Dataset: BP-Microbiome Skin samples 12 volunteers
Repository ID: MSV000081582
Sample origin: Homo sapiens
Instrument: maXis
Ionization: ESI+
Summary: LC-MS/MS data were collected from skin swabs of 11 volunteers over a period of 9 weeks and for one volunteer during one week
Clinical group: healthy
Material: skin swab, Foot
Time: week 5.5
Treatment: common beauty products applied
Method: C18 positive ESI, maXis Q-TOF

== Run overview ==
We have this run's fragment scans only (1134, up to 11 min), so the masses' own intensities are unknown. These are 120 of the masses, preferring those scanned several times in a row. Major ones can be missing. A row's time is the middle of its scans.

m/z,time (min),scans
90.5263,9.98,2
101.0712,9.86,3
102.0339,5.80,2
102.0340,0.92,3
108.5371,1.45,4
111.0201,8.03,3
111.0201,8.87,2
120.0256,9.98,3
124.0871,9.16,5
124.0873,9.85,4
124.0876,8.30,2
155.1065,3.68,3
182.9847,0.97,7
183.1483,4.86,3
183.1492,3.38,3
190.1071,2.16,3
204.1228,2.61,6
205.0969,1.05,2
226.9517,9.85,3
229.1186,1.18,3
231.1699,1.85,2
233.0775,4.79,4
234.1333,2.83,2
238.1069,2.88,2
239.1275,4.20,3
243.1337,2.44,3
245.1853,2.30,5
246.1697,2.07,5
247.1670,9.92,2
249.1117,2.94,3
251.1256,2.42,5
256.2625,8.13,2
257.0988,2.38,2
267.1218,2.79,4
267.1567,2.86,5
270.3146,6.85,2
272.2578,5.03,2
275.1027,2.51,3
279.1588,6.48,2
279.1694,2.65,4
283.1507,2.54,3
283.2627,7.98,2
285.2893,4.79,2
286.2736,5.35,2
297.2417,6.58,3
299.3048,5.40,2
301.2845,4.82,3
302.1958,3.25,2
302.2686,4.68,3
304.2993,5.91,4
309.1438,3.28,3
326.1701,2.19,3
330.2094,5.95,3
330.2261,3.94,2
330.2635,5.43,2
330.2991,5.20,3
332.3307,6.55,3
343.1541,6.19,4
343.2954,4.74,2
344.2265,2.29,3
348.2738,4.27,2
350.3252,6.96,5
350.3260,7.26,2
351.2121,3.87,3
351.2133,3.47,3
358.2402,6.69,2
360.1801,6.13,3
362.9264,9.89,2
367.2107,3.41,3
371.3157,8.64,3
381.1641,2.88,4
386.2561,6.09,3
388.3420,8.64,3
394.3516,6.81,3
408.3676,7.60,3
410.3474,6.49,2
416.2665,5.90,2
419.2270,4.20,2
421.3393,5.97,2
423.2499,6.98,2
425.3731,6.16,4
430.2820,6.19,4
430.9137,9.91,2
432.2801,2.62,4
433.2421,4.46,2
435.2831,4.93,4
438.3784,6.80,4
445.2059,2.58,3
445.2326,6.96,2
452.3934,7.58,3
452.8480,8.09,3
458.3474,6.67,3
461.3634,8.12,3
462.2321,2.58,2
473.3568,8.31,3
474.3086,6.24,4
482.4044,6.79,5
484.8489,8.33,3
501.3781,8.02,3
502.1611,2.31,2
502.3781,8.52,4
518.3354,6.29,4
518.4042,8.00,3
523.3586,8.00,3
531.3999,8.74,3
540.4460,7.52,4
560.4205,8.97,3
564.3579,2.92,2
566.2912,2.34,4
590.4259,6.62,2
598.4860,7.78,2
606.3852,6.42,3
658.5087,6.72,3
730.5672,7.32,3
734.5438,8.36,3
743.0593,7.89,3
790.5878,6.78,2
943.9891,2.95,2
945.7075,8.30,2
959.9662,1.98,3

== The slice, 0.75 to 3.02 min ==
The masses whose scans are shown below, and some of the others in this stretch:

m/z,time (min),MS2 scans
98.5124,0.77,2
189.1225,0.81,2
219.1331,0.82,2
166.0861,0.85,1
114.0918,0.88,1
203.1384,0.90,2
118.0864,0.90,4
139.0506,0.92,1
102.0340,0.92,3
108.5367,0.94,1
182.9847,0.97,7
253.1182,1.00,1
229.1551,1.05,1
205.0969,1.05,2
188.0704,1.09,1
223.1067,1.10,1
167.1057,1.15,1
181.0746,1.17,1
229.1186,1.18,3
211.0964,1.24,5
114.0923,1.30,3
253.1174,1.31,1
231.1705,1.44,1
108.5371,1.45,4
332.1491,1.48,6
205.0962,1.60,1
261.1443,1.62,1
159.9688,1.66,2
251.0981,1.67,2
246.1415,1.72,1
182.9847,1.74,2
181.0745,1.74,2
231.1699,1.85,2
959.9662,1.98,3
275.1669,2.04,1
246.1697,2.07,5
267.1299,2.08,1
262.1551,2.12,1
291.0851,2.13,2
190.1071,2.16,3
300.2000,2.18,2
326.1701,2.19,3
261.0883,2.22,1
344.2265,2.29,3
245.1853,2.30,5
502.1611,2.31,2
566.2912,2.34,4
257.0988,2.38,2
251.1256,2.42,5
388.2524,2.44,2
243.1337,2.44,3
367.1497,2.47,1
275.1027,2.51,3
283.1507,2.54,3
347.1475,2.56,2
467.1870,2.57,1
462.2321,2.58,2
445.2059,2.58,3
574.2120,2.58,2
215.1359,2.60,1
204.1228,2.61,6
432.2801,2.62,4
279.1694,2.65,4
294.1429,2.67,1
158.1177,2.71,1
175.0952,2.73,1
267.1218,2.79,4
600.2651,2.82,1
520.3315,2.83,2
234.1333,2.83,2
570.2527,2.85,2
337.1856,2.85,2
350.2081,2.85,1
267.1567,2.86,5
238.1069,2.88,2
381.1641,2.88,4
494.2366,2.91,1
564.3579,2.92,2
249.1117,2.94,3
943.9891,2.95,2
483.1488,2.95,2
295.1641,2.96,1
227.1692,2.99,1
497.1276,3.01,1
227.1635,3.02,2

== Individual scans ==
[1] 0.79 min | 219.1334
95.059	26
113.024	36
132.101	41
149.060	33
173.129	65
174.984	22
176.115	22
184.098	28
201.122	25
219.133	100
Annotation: Tentatively Serylleucine, CC(C)CC(NC(=O)C(N)CO)C(=O)O or a related isomer (C9H18N2O4, [M+H]+). Class: Carboxylic acids and derivatives.
Annotated peaks: 95.059 = C5H7N2+; 113.024 = C5H5O3+; 132.101 = C6H14NO2+ loss of C3H5NO2; 173.129 = C8H17N2O2+ loss of CH2O2; 184.098 = C9H14NO3+ loss of H2O + NH3; 201.122 = C9H17N2O3+ loss of H2O; 219.133 = C9H19N2O4+ (precursor)

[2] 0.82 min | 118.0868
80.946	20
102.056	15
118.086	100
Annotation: Ion formula C5H12NO2+; adduct and structure open. This scan alone may not settle the call.

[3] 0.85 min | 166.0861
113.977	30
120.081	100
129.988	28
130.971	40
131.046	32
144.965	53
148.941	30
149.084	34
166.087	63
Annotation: Tentatively Phenylalanine, NC(Cc1ccccc1)C(=O)O (C9H11NO2, [M+H]+).

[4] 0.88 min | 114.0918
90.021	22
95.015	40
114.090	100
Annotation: Best ion formula, uncertain: C6H12NO+. This scan alone may not settle the call.

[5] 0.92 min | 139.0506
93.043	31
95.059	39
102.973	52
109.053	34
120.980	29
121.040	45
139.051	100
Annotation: Ion formula C6H7N2O2+; adduct and structure open.

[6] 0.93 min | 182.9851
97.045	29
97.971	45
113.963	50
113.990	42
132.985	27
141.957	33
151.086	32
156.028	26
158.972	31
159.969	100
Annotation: Reads as inorganic or metal-containing ion. This scan alone may not settle the call.

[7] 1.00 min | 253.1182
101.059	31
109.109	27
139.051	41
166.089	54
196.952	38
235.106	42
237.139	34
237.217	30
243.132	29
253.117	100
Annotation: Best ion formula, uncertain: C12H17N2O4+. This scan alone may not settle the call. Much of the strong signal is not assigned to this ion.

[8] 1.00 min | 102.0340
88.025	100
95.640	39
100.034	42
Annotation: Best ion formula, uncertain: C7H4N+. Possibly formed in the source. Much of the strong signal is not assigned to this ion.

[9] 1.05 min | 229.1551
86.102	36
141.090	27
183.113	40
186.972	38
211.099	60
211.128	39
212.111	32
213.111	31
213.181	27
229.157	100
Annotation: Best ion formula, uncertain: C11H21N2O3+. The call may need more than this one scan. Much of the strong signal is not assigned to this ion.

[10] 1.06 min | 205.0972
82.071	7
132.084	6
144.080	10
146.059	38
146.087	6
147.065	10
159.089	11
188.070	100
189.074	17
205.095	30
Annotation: [M+H]+ of C11H12N2O2, probably Tryptophan, NC(Cc1c[nH]c2ccccc12)C(=O)O. Class: Indoles and derivatives. This scan alone may not settle the call.
Structure candidates for C11H12N2O2 [M+H]+, most likely first: Tryptophan, NC(Cc1c[nH]c2ccccc12)C(=O)O 0.87; other 0.13
Annotated peaks: 144.080 = C10H10N+ loss of CH3NO2; 146.059 = C9H8NO+ loss of C2H5NO; 188.070 = C11H10NO2+ loss of NH3; 205.095 = C11H13N2O2+ (precursor)

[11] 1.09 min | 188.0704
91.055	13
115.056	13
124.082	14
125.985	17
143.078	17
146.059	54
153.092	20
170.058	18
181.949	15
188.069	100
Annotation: Comes out with scan 10, and the two masses fit one molecule, C11H12N2O2, as [M+H]+ there and [M+H-NH3]+ here. That would make the ion C11H10NO2+.

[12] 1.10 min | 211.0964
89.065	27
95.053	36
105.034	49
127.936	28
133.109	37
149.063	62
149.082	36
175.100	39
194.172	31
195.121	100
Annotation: Ion formula C11H15O4+; adduct and structure open. This scan alone may not settle the call. Much of the strong signal is not assigned to this ion.

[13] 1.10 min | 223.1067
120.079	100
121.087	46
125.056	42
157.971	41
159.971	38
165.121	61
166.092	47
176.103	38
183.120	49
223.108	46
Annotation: Tentatively Glycyl-phenylalanine, NCC(=O)NC(Cc1ccccc1)C(=O)O or a related isomer (C11H14N2O3, [M+H]+). Much of the strong signal is not assigned to this ion.

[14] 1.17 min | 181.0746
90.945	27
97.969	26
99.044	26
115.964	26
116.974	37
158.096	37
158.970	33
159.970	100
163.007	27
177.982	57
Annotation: Reads as inorganic or metal-containing ion. This scan alone may not settle the call.

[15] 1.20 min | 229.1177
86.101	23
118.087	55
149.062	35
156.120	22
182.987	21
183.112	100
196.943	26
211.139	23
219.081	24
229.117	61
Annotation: Ion formula C10H17N2O4+; adduct and structure open. This scan alone may not settle the call.

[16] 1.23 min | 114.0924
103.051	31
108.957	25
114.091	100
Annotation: Ion formula C6H12NO+; adduct and structure open. This scan alone may not settle the call.

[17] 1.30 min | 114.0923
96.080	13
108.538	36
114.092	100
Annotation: Ion formula C6H12NO+; adduct and structure open. This scan alone may not settle the call.

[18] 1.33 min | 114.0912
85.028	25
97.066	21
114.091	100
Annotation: Ion formula C6H12NO+; adduct and structure open. This scan alone may not settle the call.

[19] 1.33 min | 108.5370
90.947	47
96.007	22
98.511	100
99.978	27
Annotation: Reads as inorganic or metal-containing ion. This scan alone may not settle the call.

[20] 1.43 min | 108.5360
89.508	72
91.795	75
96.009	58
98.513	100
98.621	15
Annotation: Reads as inorganic or metal-containing ion. This scan alone may not settle the call.

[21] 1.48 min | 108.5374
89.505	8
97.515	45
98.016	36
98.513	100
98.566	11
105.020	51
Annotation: Reads as inorganic or metal-containing ion. This scan alone may not settle the call.

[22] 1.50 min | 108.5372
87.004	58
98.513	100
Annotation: Reads as inorganic or metal-containing ion. This scan alone may not settle the call.

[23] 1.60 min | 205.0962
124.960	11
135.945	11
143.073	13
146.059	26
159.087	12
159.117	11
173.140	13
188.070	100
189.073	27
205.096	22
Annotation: [M+H]+ of C11H12N2O2, probably Tryptophan, NC(Cc1c[nH]c2ccccc12)C(=O)O. This scan alone may not settle the call.
Structure candidates for C11H12N2O2 [M+H]+, most likely first: Tryptophan, NC(Cc1c[nH]c2ccccc12)C(=O)O 0.79; other 0.21
Annotated peaks: 146.059 = C9H8NO+ loss of C2H5NO; 188.070 = C11H10NO2+ loss of NH3; 205.096 = C11H13N2O2+ (precursor)

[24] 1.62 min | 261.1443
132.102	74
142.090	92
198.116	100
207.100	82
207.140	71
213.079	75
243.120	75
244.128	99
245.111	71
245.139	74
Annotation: Precursor loses C5H7NO3 to 132.102. No confident formula. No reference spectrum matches.

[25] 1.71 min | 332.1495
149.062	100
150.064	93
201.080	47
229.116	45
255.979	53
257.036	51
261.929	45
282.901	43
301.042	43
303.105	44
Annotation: Ion formula C18H22NO5+; adduct and structure open. This scan alone may not settle the call. Much of the strong signal is not assigned to this ion.

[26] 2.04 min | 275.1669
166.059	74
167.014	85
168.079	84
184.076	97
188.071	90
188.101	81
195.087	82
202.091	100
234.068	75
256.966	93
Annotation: No confident formula. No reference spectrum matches.

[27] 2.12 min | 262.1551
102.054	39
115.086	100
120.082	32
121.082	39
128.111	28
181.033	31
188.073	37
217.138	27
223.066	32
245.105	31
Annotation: By mass alone: 115.086 C5H11N2O+, 102.054 C4H8NO2+. No confident formula. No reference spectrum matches.

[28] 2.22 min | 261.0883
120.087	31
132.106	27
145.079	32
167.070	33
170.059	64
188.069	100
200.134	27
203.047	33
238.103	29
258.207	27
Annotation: Ranked ion formulas (unconfirmed): C13H13N2O4+, score 0.12. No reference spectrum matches.

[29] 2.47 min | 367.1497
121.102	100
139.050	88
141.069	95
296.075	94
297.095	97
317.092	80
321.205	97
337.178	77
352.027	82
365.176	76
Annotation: By mass alone: 121.102 C9H13+. No confident formula. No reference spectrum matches.

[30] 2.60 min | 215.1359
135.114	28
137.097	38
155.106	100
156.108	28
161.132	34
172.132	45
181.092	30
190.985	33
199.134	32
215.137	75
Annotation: No confident formula. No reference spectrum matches.

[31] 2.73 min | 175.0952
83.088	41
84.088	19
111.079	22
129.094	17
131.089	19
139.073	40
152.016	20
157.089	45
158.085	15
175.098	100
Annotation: Ion formula C8H15O4+; adduct and structure open. This scan alone may not settle the call. Much of the strong signal is not assigned to this ion.

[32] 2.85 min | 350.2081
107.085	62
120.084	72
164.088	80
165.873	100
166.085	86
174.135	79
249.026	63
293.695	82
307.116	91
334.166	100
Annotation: By mass alone: 107.085 C8H11+. No confident formula. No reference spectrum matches.

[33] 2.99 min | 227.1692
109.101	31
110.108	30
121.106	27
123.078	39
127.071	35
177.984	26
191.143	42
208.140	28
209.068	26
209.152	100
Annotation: No confident formula. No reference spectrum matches.

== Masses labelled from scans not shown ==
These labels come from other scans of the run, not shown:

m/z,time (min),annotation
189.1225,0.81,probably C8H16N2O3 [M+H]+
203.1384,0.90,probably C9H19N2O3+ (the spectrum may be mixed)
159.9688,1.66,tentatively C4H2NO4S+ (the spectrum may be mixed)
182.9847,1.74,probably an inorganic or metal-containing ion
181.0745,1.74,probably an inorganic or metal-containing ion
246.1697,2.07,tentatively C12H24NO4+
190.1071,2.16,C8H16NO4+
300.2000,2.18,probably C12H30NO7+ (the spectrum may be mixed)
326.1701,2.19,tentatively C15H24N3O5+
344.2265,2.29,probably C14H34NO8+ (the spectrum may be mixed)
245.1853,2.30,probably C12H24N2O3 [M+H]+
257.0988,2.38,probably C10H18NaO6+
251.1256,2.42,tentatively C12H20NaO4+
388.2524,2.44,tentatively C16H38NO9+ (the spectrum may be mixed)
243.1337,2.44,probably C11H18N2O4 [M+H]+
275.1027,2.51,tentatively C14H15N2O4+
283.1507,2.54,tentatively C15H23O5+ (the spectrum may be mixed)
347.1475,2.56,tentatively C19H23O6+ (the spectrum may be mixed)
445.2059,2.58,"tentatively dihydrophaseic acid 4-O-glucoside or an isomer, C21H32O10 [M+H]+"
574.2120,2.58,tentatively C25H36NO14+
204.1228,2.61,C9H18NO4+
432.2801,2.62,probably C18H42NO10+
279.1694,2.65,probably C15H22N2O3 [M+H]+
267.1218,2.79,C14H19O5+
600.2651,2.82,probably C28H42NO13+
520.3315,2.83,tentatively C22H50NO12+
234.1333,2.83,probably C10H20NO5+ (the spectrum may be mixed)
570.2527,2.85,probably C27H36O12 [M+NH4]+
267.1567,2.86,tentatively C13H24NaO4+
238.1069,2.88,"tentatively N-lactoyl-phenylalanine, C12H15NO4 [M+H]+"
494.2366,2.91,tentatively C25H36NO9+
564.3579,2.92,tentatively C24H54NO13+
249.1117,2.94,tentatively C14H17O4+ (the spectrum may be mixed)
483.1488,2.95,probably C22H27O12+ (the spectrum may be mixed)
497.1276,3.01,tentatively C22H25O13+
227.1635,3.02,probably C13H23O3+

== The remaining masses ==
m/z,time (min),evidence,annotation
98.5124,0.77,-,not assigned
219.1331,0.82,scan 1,"tentatively Serylleucine or an isomer, C9H18N2O4 [M+H]+"
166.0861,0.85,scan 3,"tentatively Phenylalanine, C9H11NO2 [M+H]+"
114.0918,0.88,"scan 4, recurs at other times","tentatively C6H12NO+ (perhaps background, or a peak's tail)"
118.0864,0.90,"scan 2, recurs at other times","probably C5H12NO2+ (perhaps background, or a peak's tail)"
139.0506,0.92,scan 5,probably C6H7N2O2+
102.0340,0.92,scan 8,tentatively C7H4N+ (the spectrum may be mixed)
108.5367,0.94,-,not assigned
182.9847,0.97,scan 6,probably an inorganic or metal-containing ion
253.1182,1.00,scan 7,tentatively C12H17N2O4+ (the spectrum may be mixed)
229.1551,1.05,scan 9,tentatively C11H21N2O3+ (the spectrum may be mixed)
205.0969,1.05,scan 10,"likely Tryptophan, C11H12N2O2 [M+H]+"
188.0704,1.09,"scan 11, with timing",probably [M+H-NH3]+ of the molecule that gives 205.0969 (likely Tryptophan)
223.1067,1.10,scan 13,"tentatively Glycyl-phenylalanine or an isomer, C11H14N2O3 [M+H]+ (the spectrum may be mixed)"
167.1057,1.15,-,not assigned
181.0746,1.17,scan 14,probably an inorganic or metal-containing ion
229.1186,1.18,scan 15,probably C10H17N2O4+
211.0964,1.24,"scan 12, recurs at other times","probably C11H15O4+ (the spectrum may be mixed) (perhaps background, or a peak's tail)"
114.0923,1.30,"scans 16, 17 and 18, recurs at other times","probably C6H12NO+ (perhaps background, or a peak's tail)"
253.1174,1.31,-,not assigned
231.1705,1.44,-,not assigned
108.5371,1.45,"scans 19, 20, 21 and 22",probably an inorganic or metal-containing ion
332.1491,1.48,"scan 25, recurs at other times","probably C18H22NO5+ (the spectrum may be mixed) (perhaps background, or a peak's tail)"
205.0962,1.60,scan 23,"likely Tryptophan, C11H12N2O2 [M+H]+"
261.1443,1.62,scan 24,not assigned
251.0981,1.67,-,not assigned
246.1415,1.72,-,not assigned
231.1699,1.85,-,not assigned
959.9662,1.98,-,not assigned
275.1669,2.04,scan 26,not assigned
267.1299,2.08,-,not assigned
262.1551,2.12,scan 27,not assigned
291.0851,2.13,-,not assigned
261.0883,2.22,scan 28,not assigned
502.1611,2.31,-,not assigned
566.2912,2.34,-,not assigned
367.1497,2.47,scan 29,not assigned
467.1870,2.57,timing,probably [M+Na]+ of the molecule that gives 445.2059 (tentatively dihydrophaseic acid 4-O-glucoside or an isomer)
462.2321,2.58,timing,probably [M+NH4]+ of the molecule that gives 445.2059 (tentatively dihydrophaseic acid 4-O-glucoside or an isomer)
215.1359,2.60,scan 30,not assigned
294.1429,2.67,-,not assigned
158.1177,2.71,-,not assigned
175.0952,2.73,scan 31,probably C8H15O4+ (the spectrum may be mixed)
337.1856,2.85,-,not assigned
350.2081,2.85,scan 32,not assigned
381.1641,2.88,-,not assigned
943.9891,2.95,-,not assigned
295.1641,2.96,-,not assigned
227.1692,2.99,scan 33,not assigned

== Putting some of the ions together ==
- At 1.05 min, 2 masses probably come from one molecule, likely Tryptophan (C11H12N2O2): 205.0969 [M+H]+ and 188.0704 [M+H-NH3]+.
- At 2.58 min, 3 masses probably come from one molecule, tentatively dihydrophaseic acid 4-O-glucoside or an isomer (C21H32O10): 445.2059 [M+H]+, 467.1870 [M+Na]+ and 462.2321 [M+NH4]+.